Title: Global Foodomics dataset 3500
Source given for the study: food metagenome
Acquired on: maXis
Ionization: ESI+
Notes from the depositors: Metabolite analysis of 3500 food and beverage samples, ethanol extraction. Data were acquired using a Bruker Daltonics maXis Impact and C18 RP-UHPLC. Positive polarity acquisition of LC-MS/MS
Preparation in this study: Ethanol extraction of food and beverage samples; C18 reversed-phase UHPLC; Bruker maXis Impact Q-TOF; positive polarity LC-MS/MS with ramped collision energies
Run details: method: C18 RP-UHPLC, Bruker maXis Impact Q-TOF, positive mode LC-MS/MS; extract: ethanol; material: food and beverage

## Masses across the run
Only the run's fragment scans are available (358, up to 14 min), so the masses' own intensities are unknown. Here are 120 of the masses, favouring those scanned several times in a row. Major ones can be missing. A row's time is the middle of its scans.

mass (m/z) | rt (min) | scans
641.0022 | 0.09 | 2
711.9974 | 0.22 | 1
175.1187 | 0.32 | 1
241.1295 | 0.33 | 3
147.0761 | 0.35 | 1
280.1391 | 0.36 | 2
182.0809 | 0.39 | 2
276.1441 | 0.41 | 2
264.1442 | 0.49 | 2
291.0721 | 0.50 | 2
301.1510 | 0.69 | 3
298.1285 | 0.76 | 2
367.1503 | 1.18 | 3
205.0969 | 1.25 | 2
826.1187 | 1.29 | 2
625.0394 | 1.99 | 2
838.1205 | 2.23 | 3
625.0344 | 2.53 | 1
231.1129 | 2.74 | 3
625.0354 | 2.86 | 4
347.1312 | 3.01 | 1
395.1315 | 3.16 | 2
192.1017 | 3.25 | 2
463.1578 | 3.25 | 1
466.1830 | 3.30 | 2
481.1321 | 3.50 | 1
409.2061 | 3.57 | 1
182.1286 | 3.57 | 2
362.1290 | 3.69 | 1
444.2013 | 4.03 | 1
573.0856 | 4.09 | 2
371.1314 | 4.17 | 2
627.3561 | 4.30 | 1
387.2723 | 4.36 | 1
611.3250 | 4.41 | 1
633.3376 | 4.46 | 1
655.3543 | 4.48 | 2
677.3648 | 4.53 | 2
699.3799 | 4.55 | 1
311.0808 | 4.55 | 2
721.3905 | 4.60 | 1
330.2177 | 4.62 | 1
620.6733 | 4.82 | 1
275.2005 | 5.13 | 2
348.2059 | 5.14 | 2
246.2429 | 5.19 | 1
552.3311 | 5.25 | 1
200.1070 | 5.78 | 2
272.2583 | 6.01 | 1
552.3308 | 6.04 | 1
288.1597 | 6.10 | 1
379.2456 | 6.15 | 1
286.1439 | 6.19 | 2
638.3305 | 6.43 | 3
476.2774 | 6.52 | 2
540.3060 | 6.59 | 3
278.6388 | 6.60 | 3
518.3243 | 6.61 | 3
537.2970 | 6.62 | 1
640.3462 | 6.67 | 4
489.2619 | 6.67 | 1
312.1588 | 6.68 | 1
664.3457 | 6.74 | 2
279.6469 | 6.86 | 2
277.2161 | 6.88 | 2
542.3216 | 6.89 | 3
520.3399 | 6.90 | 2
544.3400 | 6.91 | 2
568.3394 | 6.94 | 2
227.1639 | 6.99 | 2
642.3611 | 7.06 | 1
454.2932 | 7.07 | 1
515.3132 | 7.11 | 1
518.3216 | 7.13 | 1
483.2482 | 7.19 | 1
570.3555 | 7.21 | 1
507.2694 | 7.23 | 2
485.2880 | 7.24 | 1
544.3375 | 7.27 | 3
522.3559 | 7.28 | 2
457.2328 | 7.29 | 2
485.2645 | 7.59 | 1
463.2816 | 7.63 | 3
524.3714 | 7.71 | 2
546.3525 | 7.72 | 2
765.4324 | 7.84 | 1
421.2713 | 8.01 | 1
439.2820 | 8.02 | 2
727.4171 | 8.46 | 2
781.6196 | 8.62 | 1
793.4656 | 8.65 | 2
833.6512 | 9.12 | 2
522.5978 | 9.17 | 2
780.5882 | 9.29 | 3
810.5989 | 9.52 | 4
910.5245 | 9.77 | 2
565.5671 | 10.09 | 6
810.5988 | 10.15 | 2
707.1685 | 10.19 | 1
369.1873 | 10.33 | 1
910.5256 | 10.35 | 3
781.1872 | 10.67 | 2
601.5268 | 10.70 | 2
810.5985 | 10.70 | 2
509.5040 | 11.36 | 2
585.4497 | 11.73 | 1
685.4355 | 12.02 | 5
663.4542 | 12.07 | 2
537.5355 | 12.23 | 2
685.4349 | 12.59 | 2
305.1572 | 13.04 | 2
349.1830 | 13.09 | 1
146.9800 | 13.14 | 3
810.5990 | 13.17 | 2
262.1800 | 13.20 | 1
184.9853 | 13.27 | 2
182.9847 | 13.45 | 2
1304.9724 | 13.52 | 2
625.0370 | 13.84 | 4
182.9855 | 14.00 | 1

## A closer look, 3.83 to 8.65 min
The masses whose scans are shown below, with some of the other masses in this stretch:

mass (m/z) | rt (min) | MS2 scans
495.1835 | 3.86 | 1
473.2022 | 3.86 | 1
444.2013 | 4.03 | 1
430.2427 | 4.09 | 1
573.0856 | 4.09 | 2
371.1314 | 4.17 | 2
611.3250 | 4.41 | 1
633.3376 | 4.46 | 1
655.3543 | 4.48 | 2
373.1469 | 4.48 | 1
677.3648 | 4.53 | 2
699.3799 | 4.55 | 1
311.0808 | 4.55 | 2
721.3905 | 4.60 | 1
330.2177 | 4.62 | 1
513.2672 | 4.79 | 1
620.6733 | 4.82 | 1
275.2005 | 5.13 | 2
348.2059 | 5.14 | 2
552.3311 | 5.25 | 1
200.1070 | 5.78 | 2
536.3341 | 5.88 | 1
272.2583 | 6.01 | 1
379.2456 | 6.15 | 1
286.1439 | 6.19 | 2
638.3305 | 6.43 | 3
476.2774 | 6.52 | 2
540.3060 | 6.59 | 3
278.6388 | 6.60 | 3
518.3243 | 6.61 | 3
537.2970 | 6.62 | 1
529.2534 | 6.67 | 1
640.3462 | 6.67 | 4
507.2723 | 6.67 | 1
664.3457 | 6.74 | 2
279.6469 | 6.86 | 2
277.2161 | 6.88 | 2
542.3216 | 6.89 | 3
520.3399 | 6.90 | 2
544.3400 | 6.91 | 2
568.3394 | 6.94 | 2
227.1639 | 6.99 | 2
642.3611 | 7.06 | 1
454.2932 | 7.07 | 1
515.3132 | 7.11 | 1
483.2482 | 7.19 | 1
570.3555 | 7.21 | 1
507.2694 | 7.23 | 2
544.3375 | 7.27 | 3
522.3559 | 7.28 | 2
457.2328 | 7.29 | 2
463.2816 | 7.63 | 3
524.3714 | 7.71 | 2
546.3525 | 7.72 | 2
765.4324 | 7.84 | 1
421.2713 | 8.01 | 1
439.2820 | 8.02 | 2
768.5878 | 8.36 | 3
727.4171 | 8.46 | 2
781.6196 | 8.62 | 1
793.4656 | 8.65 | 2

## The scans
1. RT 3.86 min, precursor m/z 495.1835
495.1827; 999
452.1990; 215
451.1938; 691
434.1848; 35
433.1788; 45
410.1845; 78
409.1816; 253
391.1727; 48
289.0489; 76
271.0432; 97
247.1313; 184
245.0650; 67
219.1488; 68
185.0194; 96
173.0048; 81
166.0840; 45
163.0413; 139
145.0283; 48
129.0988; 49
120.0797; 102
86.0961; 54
Neutral losses: CO2 to 451.1938, C3H2O3 to 409.1816. By mass alone: 86.0961 C5H12N+. Formula: undetermined. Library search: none.

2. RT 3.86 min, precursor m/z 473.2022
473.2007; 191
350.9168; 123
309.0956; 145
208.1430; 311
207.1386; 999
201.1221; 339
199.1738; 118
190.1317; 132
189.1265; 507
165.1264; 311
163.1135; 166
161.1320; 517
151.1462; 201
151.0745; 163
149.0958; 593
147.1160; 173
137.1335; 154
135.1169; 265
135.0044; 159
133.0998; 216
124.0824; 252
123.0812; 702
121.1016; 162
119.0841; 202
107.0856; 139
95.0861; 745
Ion C22H33O11+, likely [M+H]+ of C22H32O11; structure open. Confidence 0.88.
Fragment ions:
95.0861: C7H11+
107.0856: C8H11+
121.1016: C9H13+
123.0812: C8H11O+
135.1169: C10H15+
147.1160: C11H15+
149.0958: C10H13O+
151.0745: C9H11O2+
161.1320: C12H17+
165.1264: C11H17O+
189.1265: C13H17O+
207.1386: C13H19O2+
309.0956: C15H17O7+
473.2007: C22H33O11+ (precursor)

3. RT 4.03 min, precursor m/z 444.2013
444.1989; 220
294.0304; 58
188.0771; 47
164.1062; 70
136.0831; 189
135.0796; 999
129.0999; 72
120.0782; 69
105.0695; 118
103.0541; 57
By mass alone: 105.0695 C8H9+, 103.0541 C8H7+. Formula: undetermined. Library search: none.

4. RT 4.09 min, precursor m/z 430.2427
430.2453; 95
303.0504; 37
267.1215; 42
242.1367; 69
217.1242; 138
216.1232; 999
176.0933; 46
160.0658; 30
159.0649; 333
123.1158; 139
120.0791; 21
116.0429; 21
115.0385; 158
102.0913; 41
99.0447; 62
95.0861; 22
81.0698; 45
[M+H]+ of C21H35NO8, probably COC(=O)CCC(=O)OCCN1C(C)(C)CC(OC(=O)CCC(=O)OC)CC1(C)C. Confidence 0.78. Class: Carboxylic acids and derivatives.
Candidates for C21H35NO8 [M+H]+, with the chance of each:
78% COC(=O)CCC(=O)OCCN1C(C)(C)CC(OC(=O)CCC(=O)OC)CC1(C)C
22% something else
Fragment ions:
81.0698: C6H9+
99.0447: C5H7O2+
102.0913: C5H12NO+
115.0385: C5H7O3+ (*C(=O)CCC(=O)OC)
123.1158: C9H15+
159.0649: C7H11O4+ (*CCOC(=O)CCC(=O)OC)
216.1232: C10H18NO4+
267.1215: C14H19O5+
430.2453: C21H36NO8+ (precursor)

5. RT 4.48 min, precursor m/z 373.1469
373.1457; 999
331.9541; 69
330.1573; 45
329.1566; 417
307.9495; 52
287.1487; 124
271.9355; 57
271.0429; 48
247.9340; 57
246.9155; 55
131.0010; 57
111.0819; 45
Ion formula probably C15H26NaO9+. Confidence 0.77.
Fragment ions:
271.0429: C9H12NaO8+
287.1487: C14H23O6+
329.1566: C14H26NaO7+
373.1457: C15H26NaO9+ (precursor)

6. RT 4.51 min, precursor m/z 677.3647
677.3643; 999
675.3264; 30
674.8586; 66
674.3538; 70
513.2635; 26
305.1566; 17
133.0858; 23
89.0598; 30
Ion formula C36H49N6O7+; adduct and structure open. This scan alone may not settle the call.

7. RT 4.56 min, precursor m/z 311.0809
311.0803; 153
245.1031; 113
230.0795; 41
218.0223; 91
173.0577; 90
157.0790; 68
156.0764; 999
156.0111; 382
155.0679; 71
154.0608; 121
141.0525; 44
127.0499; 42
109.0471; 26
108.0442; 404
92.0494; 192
[M+H]+ of C12H14N4O4S, probably Sulfadimethoxine, COc1cc(NS(=O)(=O)c2ccc(N)cc2)nc(OC)n1. Confidence 0.79. Class: Benzene and substituted derivatives.
Candidates for C12H14N4O4S [M+H]+, with the chance of each:
79% Sulfadimethoxine, COc1cc(NS(=O)(=O)c2ccc(N)cc2)nc(OC)n1
9% sulphamoprine, COc1cc(OC)nc(NS(=O)(=O)c2ccc(N)cc2)n1
5% Sulfadoxine, COc1ncnc(NS(=O)(=O)c2ccc(N)cc2)c1OC
7% something else
Fragment ions:
92.0494: C6H6N+ (*c1ccc(N)cc1)
108.0442: C6H6NO+
127.0499: C5H7N2O2+
154.0608: C6H8N3O2+ (*Nc1cc(OC)nc(OC)n1)
156.0111: C6H6NO2S+ (*S(=O)(=O)c1ccc(N)cc1)
156.0764: C6H10N3O2+ (*Nc1cc(OC)nc(OC)n1)
218.0223: C6H8N3O4S+ (*S(=O)(=O)Nc1cc(OC)nc(OC)n1)
245.1031: C12H13N4O2+
311.0803: C12H15N4O4S+ (precursor)

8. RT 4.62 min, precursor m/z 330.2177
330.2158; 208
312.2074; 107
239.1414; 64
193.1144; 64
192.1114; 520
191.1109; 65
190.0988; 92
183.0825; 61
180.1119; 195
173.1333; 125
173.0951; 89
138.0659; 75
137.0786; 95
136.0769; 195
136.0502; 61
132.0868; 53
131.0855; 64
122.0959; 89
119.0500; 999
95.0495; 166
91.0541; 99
Neutral losses: H2O to 312.2074. By mass alone: 138.0659 C6H8N3O+, 131.0855 C10H11+, 122.0959 C8H12N+, 95.0495 C6H7O+, 91.0541 C7H7+. Formula: undetermined. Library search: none.

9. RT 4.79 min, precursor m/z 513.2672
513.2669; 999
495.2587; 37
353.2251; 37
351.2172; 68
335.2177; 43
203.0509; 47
Ion C24H42NaO10+, likely [M+Na]+ of C24H42O10; structure open.

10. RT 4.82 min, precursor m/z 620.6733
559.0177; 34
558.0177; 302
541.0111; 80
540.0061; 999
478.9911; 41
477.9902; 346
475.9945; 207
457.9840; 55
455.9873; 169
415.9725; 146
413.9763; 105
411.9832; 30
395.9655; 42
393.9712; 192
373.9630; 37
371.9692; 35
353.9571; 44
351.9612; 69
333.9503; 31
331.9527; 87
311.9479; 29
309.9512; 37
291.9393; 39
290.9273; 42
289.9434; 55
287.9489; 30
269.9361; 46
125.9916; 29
Likely inorganic or metal-containing ion. Confidence 0.80.

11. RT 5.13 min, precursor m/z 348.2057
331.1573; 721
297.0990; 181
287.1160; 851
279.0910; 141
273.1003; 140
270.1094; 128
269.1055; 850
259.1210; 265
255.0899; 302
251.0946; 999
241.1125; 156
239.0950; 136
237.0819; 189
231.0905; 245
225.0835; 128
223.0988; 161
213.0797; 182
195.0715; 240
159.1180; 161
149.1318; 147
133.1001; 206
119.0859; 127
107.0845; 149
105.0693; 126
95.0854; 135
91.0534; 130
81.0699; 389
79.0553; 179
Likely metal adduct ion. Confidence 0.51.

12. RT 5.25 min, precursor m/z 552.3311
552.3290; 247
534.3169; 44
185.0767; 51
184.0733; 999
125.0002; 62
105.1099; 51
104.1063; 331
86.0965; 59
A weak lead: LPC 18:2;O2, C26H50NO9P, [M+H]+. Confidence 0.91.
Fragment ions:
86.0965: C5H12N+
104.1063: C5H14NO+
125.0002: C2H6O4P+
184.0733: C5H15NO4P+
534.3169: C26H49NO8P+
552.3290: C26H51NO9P+ (precursor)

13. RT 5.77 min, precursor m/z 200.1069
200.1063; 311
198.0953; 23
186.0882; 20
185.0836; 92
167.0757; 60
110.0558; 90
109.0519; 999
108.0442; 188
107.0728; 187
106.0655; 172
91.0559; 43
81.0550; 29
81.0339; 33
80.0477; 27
Tentatively 3-(4-methylanilino)phenol, Cc1ccc(Nc2cccc(O)c2)cc1 or a related isomer (C13H13NO, [M+H]+). Confidence 0.51. Class: Benzene and substituted derivatives.
Fragment ions:
106.0655: C7H8N+
107.0728: C7H9N+•
108.0442: C6H6NO+
109.0519: C6H7NO+•
200.1063: C13H14NO+ (precursor)

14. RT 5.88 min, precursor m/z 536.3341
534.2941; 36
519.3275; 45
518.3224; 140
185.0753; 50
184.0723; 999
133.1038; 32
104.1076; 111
A weak lead: LPC 18:2;O, C26H50NO8P, [M+H]+. Confidence 0.91.
Fragment ions:
104.1076: C5H14NO+
184.0723: C5H15NO4P+
518.3224: C26H49NO7P+

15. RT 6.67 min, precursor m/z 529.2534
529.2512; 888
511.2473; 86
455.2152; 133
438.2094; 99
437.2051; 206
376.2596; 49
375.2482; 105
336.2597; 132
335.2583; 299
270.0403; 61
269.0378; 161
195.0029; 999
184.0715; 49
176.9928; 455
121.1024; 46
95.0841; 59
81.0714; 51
A weak lead: LPG 18:3, C24H43O9P, [M+Na]+. Confidence 0.53.
Fragment ions:
176.9928: C3H7NaO5P+
195.0029: C3H9NaO6P+
335.2583: C21H35O3+
437.2051: C21H35NaO6P+
455.2152: C21H37NaO7P+
529.2512: C24H43NaO9P+ (precursor)

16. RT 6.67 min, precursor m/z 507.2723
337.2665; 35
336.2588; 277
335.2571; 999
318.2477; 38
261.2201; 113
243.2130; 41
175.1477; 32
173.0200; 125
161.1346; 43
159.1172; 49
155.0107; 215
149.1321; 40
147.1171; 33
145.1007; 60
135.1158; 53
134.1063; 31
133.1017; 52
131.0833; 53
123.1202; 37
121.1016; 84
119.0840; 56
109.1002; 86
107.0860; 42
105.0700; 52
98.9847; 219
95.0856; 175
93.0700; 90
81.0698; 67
Comes out with scan 15, and together they fit one molecule, C24H43O9P, as [M+Na]+ there and [M+H]+ here. Likely the lipid LPG 18:3 (C24H43O9P, [M+H]+). Confidence 0.75.
Fragment ions:
81.0698: C6H9+
93.0700: C7H9+
95.0856: C7H11+
98.9847: H4O4P+
105.0700: C8H9+
107.0860: C8H11+
109.1002: C8H13+
121.1016: C9H13+
133.1017: C10H13+
135.1158: C10H15+
145.1007: C11H13+
155.0107: C3H8O5P+
159.1172: C12H15+
173.0200: C3H10O6P+
261.2201: C18H29O+
335.2571: C21H35O3+

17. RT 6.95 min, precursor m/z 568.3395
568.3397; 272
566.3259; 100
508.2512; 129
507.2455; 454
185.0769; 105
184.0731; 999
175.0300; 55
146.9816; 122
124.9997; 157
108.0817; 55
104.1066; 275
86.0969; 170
Likely the lipid LPC 22:6 (C30H50NO7P, [M+H]+). Confidence 0.85.
Fragment ions:
86.0969: C5H12N+
104.1066: C5H14NO+
124.9997: C2H6O4P+
184.0731: C5H15NO4P+
568.3397: C30H51NO7P+ (precursor)

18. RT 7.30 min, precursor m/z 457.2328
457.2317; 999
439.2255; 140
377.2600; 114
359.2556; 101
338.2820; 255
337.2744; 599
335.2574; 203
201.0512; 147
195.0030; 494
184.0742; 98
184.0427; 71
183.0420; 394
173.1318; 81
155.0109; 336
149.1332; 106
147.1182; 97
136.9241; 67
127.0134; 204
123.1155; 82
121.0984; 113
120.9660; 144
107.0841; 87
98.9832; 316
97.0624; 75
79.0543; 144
Ion formula C21H39NaO7P+; adduct and structure open. Confidence 0.97. Class: Glycerophospholipids. This scan alone may not settle the call.
Fragment ions:
79.0543: C6H7+
97.0624: C4H10NaO+
149.1332: C11H17+
173.1318: C13H17+
195.0030: C3H9NaO6P+
359.2556: C21H36NaO3+
457.2317: C21H39NaO7P+ (precursor)

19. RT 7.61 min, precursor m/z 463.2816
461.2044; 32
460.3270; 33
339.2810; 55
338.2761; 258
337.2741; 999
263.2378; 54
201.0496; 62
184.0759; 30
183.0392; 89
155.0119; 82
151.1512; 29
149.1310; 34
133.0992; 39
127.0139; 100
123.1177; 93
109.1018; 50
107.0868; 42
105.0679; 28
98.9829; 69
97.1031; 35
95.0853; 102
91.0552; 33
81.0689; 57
Tentatively CCCCCC=CCC=CCCCCCCCC(=O)OCC(O)COP(=O)(O)OCC or a related isomer (C23H43O7P, [M+H]+). Confidence 0.52. Class: Glycerophospholipids. Another ion of the same compound would help confirm this.
Fragment ions:
81.0689: C6H9+
95.0853: C7H11+
109.1018: C8H13+
123.1177: C9H15+
337.2741: C21H37O3+

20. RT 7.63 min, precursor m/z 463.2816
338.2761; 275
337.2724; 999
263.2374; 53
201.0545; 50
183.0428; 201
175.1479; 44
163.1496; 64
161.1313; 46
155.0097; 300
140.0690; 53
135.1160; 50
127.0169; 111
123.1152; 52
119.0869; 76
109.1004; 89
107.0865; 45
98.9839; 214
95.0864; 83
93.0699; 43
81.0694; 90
Tentatively CCCCCC=CCC=CCCCCCCCC(=O)OCC(O)COP(=O)(O)OCC or a related isomer (C23H43O7P, [M+H]+). Confidence 0.52. Class: Glycerophospholipids.
Candidates for C23H43O7P [M+H]+, with the chance of each:
41% CCCCCC=CCC=CCCCCCCCC(=O)OCC(O)COP(=O)(O)OCC
5% CCCCCC=CCC=CCCCCCCCC(=O)OC(CO)COP(=O)(O)OCC (in silico)
54% something else
Fragment ions:
81.0694: C6H9+
93.0699: C7H9+
95.0864: C7H11+
98.9839: H4O4P+
109.1004: C8H13+
135.1160: C10H15+
155.0097: C3H8O5P+
175.1479: C13H19+
201.0545: C12H9O3+
263.2374: C18H31O+
337.2724: C21H37O3+

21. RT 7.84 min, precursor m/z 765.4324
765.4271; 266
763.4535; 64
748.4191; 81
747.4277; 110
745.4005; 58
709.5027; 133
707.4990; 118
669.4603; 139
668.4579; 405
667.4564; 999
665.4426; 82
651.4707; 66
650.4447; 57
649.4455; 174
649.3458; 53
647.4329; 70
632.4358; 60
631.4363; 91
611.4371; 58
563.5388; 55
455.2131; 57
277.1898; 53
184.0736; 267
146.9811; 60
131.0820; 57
Ion formula probably C39H67NaO11P+.

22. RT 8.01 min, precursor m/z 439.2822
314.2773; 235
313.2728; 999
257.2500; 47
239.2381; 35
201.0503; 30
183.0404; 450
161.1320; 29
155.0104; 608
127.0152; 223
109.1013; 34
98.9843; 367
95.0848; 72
Tentatively CCCCCCCCCCCCCCCC(=O)OCC(O)COP(=O)(O)OCC or a related isomer (C21H43O7P, [M+H]+). Confidence 0.69. Class: Glycerophospholipids.
Fragment ions:
95.0848: C7H11+
98.9843: H4O4P+
127.0152: C2H8O4P+
155.0104: C3H8O5P+
313.2728: C19H37O3+

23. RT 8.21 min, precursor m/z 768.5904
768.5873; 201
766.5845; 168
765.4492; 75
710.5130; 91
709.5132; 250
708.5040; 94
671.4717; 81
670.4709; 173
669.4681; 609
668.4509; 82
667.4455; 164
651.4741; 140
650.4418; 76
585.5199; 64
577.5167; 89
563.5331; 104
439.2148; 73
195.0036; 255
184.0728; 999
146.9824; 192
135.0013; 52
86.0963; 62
Lipid PC O-36:4 (C44H82NO7P, [M+H]+); chains and positions are not fixed.

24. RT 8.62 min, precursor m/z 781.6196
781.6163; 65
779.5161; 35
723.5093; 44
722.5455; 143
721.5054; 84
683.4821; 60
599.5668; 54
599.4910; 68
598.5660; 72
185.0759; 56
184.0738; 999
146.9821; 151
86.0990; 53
Ion formula C43H87N2NaO6P+; adduct and structure open. Confidence 0.92. Class: Sphingolipids. This scan alone may not settle the call.
Fragment ions:
146.9821: C2H5NaO4P+
599.4910: C34H68N2O4P+
722.5455: C40H78NNaO6P+
781.6163: C43H87N2NaO6P+ (precursor)

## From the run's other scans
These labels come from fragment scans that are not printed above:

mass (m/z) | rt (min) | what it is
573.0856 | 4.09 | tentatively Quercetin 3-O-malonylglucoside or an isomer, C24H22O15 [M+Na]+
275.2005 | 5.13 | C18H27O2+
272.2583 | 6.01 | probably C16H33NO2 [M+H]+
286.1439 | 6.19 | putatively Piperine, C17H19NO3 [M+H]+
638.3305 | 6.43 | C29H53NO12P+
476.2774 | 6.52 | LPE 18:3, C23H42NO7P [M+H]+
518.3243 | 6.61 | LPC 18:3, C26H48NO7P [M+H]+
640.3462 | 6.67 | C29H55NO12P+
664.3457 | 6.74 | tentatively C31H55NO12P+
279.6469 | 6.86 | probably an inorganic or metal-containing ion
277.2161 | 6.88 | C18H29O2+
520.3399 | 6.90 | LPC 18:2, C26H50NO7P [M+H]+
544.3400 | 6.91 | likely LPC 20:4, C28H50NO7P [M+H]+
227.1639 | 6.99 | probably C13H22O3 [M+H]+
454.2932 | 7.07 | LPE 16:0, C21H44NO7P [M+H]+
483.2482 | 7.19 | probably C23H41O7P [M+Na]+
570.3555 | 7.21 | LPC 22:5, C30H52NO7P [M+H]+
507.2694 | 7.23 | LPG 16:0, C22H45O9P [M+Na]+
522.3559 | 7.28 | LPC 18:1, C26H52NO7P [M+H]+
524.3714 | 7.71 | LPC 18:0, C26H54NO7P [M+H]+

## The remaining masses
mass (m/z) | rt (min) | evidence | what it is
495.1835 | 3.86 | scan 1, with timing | probably [M+Na]+ of the molecule that gives 473.2022 (C22H32O11)
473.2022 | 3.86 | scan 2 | probably C22H32O11 [M+H]+
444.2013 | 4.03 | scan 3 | not assigned
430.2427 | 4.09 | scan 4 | likely COC(=O)CCC(=O)OCCN1C(C)(C)CC(OC(=O)CCC(=O)OC)CC1(C)C, C21H35NO8 [M+H]+, usually a lab contaminant
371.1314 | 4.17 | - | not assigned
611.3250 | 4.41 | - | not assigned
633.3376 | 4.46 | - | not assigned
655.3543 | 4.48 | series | probably a PEG-type polymer or detergent, in a series 44.026 Da apart in neutral mass
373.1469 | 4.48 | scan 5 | tentatively C15H26NaO9+
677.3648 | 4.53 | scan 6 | probably C36H49N6O7+
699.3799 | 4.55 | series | probably a PEG-type polymer or detergent, in a series 44.026 Da apart in neutral mass
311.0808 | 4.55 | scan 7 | likely Sulfadimethoxine, C12H14N4O4S [M+H]+, often an added standard
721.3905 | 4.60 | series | probably a PEG-type polymer or detergent, in a series 44.026 Da apart in neutral mass
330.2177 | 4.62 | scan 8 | not assigned
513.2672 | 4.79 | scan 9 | probably C24H42O10 [M+Na]+
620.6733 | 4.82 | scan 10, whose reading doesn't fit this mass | not assigned
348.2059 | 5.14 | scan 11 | probably a metal adduct ion
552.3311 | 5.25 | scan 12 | tentatively LPC 18:2;O2, C26H50NO9P [M+H]+
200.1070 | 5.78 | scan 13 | tentatively 3-(4-methylanilino)phenol or an isomer, C13H13NO [M+H]+
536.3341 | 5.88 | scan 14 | tentatively LPC 18:2;O, C26H50NO8P [M+H]+
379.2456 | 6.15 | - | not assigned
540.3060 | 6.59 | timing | probably [M+Na]+ of the molecule that gives 518.3243 (LPC 18:3)
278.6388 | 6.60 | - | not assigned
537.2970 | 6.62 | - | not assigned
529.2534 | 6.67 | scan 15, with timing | probably [M+Na]+ of the molecule that gives 507.2723 (likely LPG 18:3)
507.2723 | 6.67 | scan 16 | likely LPG 18:3, C24H43O9P [M+H]+
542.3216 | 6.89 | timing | probably [M+Na]+ of the molecule that gives 520.3399 (LPC 18:2)
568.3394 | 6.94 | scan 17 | likely LPC 22:6, C30H50NO7P [M+H]+
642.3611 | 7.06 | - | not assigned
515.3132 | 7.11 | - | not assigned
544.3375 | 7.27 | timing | probably [M+Na]+ of the molecule that gives 522.3559 (LPC 18:1)
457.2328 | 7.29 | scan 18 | probably C21H39NaO7P+
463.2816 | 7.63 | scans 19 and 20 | tentatively CCCCCC=CCC=CCCCCCCCC(=O)OCC(O)COP(=O)(O)OCC or an isomer, C23H43O7P [M+H]+
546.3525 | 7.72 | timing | probably [M+Na]+ of the molecule that gives 524.3714 (LPC 18:0)
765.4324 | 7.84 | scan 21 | tentatively C39H67NaO11P+
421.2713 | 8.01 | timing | probably [M+H-H2O]+ of the molecule that gives 439.2820 (tentatively CCCCCCCCCCCCCCCC(=O)OCC(O)COP(=O)(O)OCC or an isomer)
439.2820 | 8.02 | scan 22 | tentatively CCCCCCCCCCCCCCCC(=O)OCC(O)COP(=O)(O)OCC or an isomer, C21H43O7P [M+H]+
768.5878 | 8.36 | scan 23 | likely PC O-36:4, C44H82NO7P [M+H]+
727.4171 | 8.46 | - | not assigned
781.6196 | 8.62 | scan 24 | probably C43H87N2NaO6P+
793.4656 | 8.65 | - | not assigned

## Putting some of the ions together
- At 3.86 min, 2 masses probably come from one molecule, C22H32O11: 473.2022 [M+H]+ and 495.1835 [M+Na]+.
- At 6.61 min, 2 masses probably come from one molecule, LPC 18:3 (C26H48NO7P): 518.3243 [M+H]+ and 540.3060 [M+Na]+.
- At 6.67 min, 2 masses probably come from one molecule, likely LPG 18:3 (C24H43O9P): 507.2723 [M+H]+ and 529.2534 [M+Na]+.
- At 6.90 min, 2 masses probably come from one molecule, LPC 18:2 (C26H50NO7P): 520.3399 [M+H]+ and 542.3216 [M+Na]+.
- At 7.28 min, 2 masses probably come from one molecule, LPC 18:1 (C26H52NO7P): 522.3559 [M+H]+ and 544.3375 [M+Na]+.
- At 7.71 min, 2 masses probably come from one molecule, LPC 18:0 (C26H54NO7P): 524.3714 [M+H]+ and 546.3525 [M+Na]+.
- At 8.02 min, 2 masses probably come from one molecule, tentatively CCCCCCCCCCCCCCCC(=O)OCC(O)COP(=O)(O)OCC or an isomer (C21H43O7P): 439.2820 [M+H]+ and 421.2713 [M+H-H2O]+.